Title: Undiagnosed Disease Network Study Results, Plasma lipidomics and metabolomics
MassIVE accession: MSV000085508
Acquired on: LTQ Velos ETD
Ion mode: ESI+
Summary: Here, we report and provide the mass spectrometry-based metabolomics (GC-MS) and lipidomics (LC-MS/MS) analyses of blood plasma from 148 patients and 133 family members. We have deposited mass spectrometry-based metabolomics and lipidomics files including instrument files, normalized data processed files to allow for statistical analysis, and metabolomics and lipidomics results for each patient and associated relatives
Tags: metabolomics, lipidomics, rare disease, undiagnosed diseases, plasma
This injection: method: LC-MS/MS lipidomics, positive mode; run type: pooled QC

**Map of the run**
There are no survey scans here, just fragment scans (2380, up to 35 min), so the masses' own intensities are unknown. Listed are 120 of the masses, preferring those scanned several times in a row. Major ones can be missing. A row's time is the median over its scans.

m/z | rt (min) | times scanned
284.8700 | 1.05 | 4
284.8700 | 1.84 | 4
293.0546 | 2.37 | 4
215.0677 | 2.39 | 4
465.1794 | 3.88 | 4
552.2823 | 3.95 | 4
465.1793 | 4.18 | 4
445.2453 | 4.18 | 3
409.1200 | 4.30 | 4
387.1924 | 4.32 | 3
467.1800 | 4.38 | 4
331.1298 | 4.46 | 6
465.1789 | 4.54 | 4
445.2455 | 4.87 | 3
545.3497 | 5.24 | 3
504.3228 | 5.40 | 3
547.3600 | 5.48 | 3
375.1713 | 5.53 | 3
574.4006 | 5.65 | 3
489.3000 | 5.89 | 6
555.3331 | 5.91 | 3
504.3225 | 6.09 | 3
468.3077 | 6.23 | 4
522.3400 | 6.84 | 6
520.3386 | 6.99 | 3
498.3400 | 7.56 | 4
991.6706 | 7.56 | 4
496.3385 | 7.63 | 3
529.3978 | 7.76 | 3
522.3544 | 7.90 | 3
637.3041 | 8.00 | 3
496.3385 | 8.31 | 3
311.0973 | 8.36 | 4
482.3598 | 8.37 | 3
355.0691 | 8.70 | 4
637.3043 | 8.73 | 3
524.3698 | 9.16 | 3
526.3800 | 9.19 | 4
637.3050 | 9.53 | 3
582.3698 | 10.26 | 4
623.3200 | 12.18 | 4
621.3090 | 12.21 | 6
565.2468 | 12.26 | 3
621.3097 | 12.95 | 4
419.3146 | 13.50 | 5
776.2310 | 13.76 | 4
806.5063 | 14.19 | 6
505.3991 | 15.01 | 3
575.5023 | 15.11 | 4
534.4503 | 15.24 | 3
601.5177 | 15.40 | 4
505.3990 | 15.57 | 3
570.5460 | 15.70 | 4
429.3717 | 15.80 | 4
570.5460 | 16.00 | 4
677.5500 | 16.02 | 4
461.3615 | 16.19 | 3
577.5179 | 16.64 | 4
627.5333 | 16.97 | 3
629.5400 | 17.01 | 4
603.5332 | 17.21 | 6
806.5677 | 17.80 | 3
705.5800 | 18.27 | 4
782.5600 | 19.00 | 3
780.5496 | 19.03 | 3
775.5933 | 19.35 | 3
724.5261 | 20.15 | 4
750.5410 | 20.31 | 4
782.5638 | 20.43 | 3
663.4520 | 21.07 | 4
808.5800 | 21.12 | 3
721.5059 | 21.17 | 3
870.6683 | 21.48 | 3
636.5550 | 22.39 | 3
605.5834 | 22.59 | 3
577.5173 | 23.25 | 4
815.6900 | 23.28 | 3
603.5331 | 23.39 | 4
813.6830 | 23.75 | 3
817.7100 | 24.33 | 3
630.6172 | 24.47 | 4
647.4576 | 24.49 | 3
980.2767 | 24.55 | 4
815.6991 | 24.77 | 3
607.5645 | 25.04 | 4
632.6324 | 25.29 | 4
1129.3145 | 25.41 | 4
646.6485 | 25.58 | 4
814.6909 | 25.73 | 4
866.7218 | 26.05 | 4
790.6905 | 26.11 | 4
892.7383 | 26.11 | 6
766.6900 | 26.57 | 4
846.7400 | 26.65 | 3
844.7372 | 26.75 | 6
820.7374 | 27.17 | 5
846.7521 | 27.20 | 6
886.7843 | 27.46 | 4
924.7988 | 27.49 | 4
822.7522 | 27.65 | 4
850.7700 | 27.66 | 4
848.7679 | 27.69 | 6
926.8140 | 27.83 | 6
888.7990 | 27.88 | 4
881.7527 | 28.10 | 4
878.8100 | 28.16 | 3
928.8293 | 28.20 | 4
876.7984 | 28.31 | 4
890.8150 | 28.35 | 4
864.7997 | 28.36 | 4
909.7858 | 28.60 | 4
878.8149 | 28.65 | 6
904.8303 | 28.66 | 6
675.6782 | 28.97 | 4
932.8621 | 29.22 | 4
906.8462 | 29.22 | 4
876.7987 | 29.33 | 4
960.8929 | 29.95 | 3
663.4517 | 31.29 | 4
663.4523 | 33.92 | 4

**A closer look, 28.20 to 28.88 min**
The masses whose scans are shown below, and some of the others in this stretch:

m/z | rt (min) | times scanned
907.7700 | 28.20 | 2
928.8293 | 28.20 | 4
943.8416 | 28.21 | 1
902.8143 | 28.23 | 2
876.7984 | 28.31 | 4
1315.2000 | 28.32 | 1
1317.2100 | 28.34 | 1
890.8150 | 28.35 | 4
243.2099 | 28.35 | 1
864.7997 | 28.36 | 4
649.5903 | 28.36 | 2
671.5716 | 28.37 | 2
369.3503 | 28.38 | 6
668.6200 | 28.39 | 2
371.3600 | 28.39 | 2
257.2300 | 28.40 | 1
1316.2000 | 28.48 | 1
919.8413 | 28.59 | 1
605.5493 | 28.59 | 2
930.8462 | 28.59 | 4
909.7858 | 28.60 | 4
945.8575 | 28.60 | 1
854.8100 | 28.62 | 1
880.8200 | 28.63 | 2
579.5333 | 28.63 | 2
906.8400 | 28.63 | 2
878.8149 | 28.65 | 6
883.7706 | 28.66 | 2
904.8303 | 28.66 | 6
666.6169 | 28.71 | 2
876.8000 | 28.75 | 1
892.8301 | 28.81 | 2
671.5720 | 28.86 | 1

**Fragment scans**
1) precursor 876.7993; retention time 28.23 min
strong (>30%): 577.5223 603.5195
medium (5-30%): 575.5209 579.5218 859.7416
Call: Ion formula C55H106NO6+; adduct and structure open. This scan alone may not settle the call.

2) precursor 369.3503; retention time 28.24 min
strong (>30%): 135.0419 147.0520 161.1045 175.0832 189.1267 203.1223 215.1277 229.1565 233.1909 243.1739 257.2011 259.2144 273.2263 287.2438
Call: Ion formula probably C27H45+. This scan alone may not settle the call. Much of the strong signal is not assigned to this ion.

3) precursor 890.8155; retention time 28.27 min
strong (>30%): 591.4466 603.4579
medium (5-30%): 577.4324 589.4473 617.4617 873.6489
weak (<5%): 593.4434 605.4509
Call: Ion formula probably C56H108NO6+. Much of the strong signal is not assigned to this ion.

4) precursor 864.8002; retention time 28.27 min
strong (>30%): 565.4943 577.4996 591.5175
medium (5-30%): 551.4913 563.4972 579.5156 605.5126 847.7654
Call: Ion formula probably C54H106NO6+. This scan alone may not settle the call. Much of the strong signal is not assigned to this ion.

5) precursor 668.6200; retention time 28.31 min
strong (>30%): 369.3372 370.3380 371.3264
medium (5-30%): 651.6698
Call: Ion formula probably C41H82NO5+. This scan alone may not settle the call. Much of the strong signal is not assigned to this ion.

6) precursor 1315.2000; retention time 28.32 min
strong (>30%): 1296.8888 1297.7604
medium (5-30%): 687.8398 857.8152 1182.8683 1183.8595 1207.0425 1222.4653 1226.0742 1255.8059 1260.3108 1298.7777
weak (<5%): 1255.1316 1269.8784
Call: Ion formula C90H156NO4+; adduct and structure open. Another ion of the same compound would help confirm this. Much of the strong signal is not assigned to this ion.

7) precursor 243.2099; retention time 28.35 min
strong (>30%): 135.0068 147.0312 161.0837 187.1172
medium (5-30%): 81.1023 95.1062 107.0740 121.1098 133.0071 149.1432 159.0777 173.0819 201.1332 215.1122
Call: Ion formula C18H27+; adduct and structure open. This scan alone may not settle the call. Much of the strong signal is not assigned to this ion.

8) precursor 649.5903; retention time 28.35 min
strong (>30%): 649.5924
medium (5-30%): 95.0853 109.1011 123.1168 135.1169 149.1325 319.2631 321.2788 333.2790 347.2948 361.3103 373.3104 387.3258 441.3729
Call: Ion formula probably C45H77O2+.
Peaks: 95.0853 C7H11+; 109.1011 C8H13+; 123.1168 C9H15+; 135.1169 C10H15+; 149.1325 C11H17+; 319.2631 C21H35O2+; 321.2788 C21H37O2+; 333.2790 C22H37O2+; 347.2948 C23H39O2+; 361.3103 C24H41O2+; 373.3104 C25H41O2+; 387.3258 C26H43O2+; 441.3729 C30H49O2+; 649.5924 precursor

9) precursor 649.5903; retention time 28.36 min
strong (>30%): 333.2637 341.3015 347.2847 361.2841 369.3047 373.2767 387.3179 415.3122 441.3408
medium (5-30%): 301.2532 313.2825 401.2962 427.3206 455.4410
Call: Ion formula probably C45H77O2+. This scan alone may not settle the call. Much of the strong signal is not assigned to this ion.

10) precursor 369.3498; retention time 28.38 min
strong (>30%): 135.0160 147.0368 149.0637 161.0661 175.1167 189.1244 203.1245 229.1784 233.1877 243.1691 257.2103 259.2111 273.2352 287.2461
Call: Ion formula C27H45+; adduct and structure open. This scan alone may not settle the call. Much of the strong signal is not assigned to this ion.

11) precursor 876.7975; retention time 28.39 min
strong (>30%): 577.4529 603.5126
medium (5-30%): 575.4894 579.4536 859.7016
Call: Ion formula probably C55H106NO6+. This scan alone may not settle the call. Much of the strong signal is not assigned to this ion.

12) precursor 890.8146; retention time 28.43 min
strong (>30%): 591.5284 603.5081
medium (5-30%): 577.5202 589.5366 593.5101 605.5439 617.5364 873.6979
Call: Ion formula C56H108NO6+; adduct and structure open. Much of the strong signal is not assigned to this ion.

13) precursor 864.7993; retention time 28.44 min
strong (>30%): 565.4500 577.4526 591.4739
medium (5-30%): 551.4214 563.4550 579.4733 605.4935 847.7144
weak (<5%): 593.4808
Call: Ion formula probably C54H106NO6+. This scan alone may not settle the call. Much of the strong signal is not assigned to this ion.

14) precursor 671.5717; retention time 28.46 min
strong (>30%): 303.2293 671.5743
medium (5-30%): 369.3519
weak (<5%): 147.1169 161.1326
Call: A weak lead: CE 18:2, C45H76O2, [M+Na]+.
Peaks: 147.1169 C11H15+; 161.1326 C12H17+; 303.2293 C18H32NaO2+; 369.3519 C27H45+; 671.5743 precursor

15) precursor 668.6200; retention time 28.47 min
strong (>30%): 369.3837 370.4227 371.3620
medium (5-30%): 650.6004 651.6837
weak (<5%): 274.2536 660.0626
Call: Ion formula probably C41H82NO5+. This scan alone may not settle the call.

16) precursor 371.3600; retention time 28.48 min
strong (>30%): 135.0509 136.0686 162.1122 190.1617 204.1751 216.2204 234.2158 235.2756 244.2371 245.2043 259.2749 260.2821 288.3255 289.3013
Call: Small ions: 162.1122 C7H16NO3+.

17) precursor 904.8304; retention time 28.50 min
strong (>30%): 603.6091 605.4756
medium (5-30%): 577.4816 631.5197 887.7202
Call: Ion formula C57H110NO6+; adduct and structure open. Much of the strong signal is not assigned to this ion.

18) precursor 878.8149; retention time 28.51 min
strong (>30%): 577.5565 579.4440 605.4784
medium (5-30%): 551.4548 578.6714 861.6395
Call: Ion formula probably C55H108NO6+. Much of the strong signal is not assigned to this ion.

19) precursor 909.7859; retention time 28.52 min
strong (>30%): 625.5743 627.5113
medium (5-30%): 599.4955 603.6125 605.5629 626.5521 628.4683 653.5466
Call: Ion formula C57H106NaO6+; adduct and structure open. This scan alone may not settle the call.

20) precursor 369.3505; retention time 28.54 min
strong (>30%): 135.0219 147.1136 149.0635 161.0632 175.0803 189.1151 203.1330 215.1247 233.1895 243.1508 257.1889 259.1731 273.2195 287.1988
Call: Ion formula C27H45+; adduct and structure open. This scan alone may not settle the call. Much of the strong signal is not assigned to this ion.

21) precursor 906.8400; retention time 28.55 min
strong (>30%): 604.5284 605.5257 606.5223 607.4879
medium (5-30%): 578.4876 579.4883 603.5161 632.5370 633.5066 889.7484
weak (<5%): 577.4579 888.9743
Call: Ion formula probably C57H110NO6+. What was isolated is the M+2 isotope of that ion.

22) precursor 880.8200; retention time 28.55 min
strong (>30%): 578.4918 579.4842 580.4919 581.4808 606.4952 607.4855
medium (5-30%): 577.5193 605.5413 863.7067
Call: Ion formula probably C55H108NO6+. What was isolated is the M+2 isotope of that ion.

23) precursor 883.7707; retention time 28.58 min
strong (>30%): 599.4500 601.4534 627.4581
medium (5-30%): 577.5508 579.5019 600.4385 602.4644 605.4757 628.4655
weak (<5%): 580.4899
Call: Ion formula C55H104NaO6+; adduct and structure open. This scan alone may not settle the call. Much of the strong signal is not assigned to this ion.

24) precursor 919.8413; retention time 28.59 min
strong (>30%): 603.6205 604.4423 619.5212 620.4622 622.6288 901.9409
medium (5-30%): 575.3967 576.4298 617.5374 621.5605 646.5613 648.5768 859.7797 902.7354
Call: Ion formula probably C57H111N2O6+. Another ion of the same compound would help confirm this.

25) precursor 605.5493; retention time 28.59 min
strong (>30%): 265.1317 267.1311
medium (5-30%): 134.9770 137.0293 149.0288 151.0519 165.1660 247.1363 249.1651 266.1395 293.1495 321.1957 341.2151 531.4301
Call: Ion formula C39H73O4+; adduct and structure open. This scan alone may not settle the call. Much of the strong signal is not assigned to this ion.

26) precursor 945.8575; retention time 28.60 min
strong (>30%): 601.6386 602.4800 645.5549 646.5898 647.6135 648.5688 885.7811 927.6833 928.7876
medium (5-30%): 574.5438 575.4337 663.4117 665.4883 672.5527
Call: Ion formula probably C59H113N2O6+. Another ion of the same compound would help confirm this.

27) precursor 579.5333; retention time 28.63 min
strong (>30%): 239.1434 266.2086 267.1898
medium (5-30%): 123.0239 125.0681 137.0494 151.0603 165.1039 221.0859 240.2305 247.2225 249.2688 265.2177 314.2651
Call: Ion formula C37H71O4+; adduct and structure open. This scan alone may not settle the call.

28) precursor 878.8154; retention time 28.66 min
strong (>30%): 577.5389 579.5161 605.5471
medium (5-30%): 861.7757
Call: Ion formula probably C55H108NO6+.

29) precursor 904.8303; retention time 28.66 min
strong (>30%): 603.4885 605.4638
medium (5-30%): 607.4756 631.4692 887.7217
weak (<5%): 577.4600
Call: Ion formula C57H110NO6+; adduct and structure open. This scan alone may not settle the call. Much of the strong signal is not assigned to this ion.

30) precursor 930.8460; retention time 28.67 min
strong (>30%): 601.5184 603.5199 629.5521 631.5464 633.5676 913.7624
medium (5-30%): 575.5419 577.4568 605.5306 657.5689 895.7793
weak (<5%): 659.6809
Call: Ion formula C59H112NO6+; adduct and structure open. Class: Glycerolipids.
Peaks: 601.5184 C39H69O4+; 603.5199 C38H69NO4+•; 629.5521 C41H73O4+; 633.5676 C40H75NO4+•; 657.5689 C42H75NO4+•

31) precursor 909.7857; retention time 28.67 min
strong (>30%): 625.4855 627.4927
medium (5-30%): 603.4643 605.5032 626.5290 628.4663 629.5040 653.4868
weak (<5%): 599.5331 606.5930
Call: Ion formula C57H106NaO6+; adduct and structure open. This scan alone may not settle the call.

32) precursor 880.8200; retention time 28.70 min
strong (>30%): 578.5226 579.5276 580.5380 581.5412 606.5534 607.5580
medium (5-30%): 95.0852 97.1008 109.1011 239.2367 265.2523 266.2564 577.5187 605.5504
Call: Ion formula C55H108NO6+; adduct and structure open. What was isolated is the M+2 isotope of that ion.

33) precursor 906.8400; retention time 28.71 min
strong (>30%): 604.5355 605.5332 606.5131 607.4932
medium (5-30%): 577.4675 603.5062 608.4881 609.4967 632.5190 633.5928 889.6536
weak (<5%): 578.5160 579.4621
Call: Ion formula probably C57H110NO6+. What was isolated is the M+2 isotope of that ion.

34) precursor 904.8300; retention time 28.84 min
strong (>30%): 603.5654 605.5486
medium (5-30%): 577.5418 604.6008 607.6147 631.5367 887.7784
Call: C57H110NO6+; most likely C57H106O6 as [M+NH4]+. No structure assigned. This scan alone may not settle the call.
Peaks: 604.6008 C40H78NO2+; 605.5486 C39H73O4+

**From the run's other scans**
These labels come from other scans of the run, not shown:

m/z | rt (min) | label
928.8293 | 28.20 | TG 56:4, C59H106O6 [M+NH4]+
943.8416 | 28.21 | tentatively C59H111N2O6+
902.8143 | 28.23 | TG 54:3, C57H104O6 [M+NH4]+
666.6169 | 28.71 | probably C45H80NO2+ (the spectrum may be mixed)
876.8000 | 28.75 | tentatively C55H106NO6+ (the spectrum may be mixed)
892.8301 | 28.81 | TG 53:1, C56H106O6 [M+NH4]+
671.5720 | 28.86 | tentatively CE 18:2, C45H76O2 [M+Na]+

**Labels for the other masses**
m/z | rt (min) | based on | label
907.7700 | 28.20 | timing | probably [M+Na]+ of the molecule that gives 902.8143 (TG 54:3)
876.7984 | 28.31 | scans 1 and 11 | probably C55H106NO6+
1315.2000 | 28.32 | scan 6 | probably C90H156NO4+ (the spectrum may be mixed)
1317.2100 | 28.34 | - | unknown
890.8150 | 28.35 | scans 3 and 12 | tentatively C56H108NO6+ (the spectrum may be mixed)
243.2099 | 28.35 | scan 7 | probably C18H27+ (the spectrum may be mixed)
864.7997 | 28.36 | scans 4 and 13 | tentatively C54H106NO6+ (the spectrum may be mixed)
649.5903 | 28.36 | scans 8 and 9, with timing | probably [M+H]+ of the molecule that gives 671.5716 (tentatively CE 18:2)
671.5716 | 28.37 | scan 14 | tentatively CE 18:2, C45H76O2 [M+Na]+
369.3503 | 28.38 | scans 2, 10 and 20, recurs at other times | tentatively C27H45+ (the spectrum may be mixed) (perhaps background, or a peak's tail)
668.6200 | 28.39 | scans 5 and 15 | tentatively C41H82NO5+ (the spectrum may be mixed)
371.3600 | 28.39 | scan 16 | unknown
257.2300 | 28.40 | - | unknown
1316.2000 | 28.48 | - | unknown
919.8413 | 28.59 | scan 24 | tentatively C57H111N2O6+
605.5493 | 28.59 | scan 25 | probably C39H73O4+ (the spectrum may be mixed)
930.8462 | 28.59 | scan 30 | C59H112NO6+
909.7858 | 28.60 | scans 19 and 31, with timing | probably [M+Na]+ of the molecule that gives 904.8303 (C57H106O6)
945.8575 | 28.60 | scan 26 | tentatively C59H113N2O6+
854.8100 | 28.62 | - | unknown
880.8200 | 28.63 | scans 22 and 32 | perhaps an isotope peak of C55H108NO6+
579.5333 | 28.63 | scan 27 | probably C37H71O4+
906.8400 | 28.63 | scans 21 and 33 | perhaps an isotope peak of C57H110NO6+
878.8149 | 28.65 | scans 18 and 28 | tentatively C55H108NO6+ (the spectrum may be mixed)
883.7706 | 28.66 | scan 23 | probably C55H104NaO6+ (the spectrum may be mixed)
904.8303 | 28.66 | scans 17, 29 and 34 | probably C57H106O6 [M+NH4]+

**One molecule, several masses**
- At 28.23 min, 2 masses probably come from one molecule, TG 54:3 (C57H104O6): 902.8143 [M+NH4]+ and 907.7700 [M+Na]+.
- At 28.37 min, 2 masses probably come from one molecule, tentatively CE 18:2 (C45H76O2): 671.5716 [M+Na]+ and 649.5903 [M+H]+.
- At 28.66 min, 2 masses probably come from one molecule, C57H106O6: 904.8303 [M+NH4]+ and 909.7858 [M+Na]+.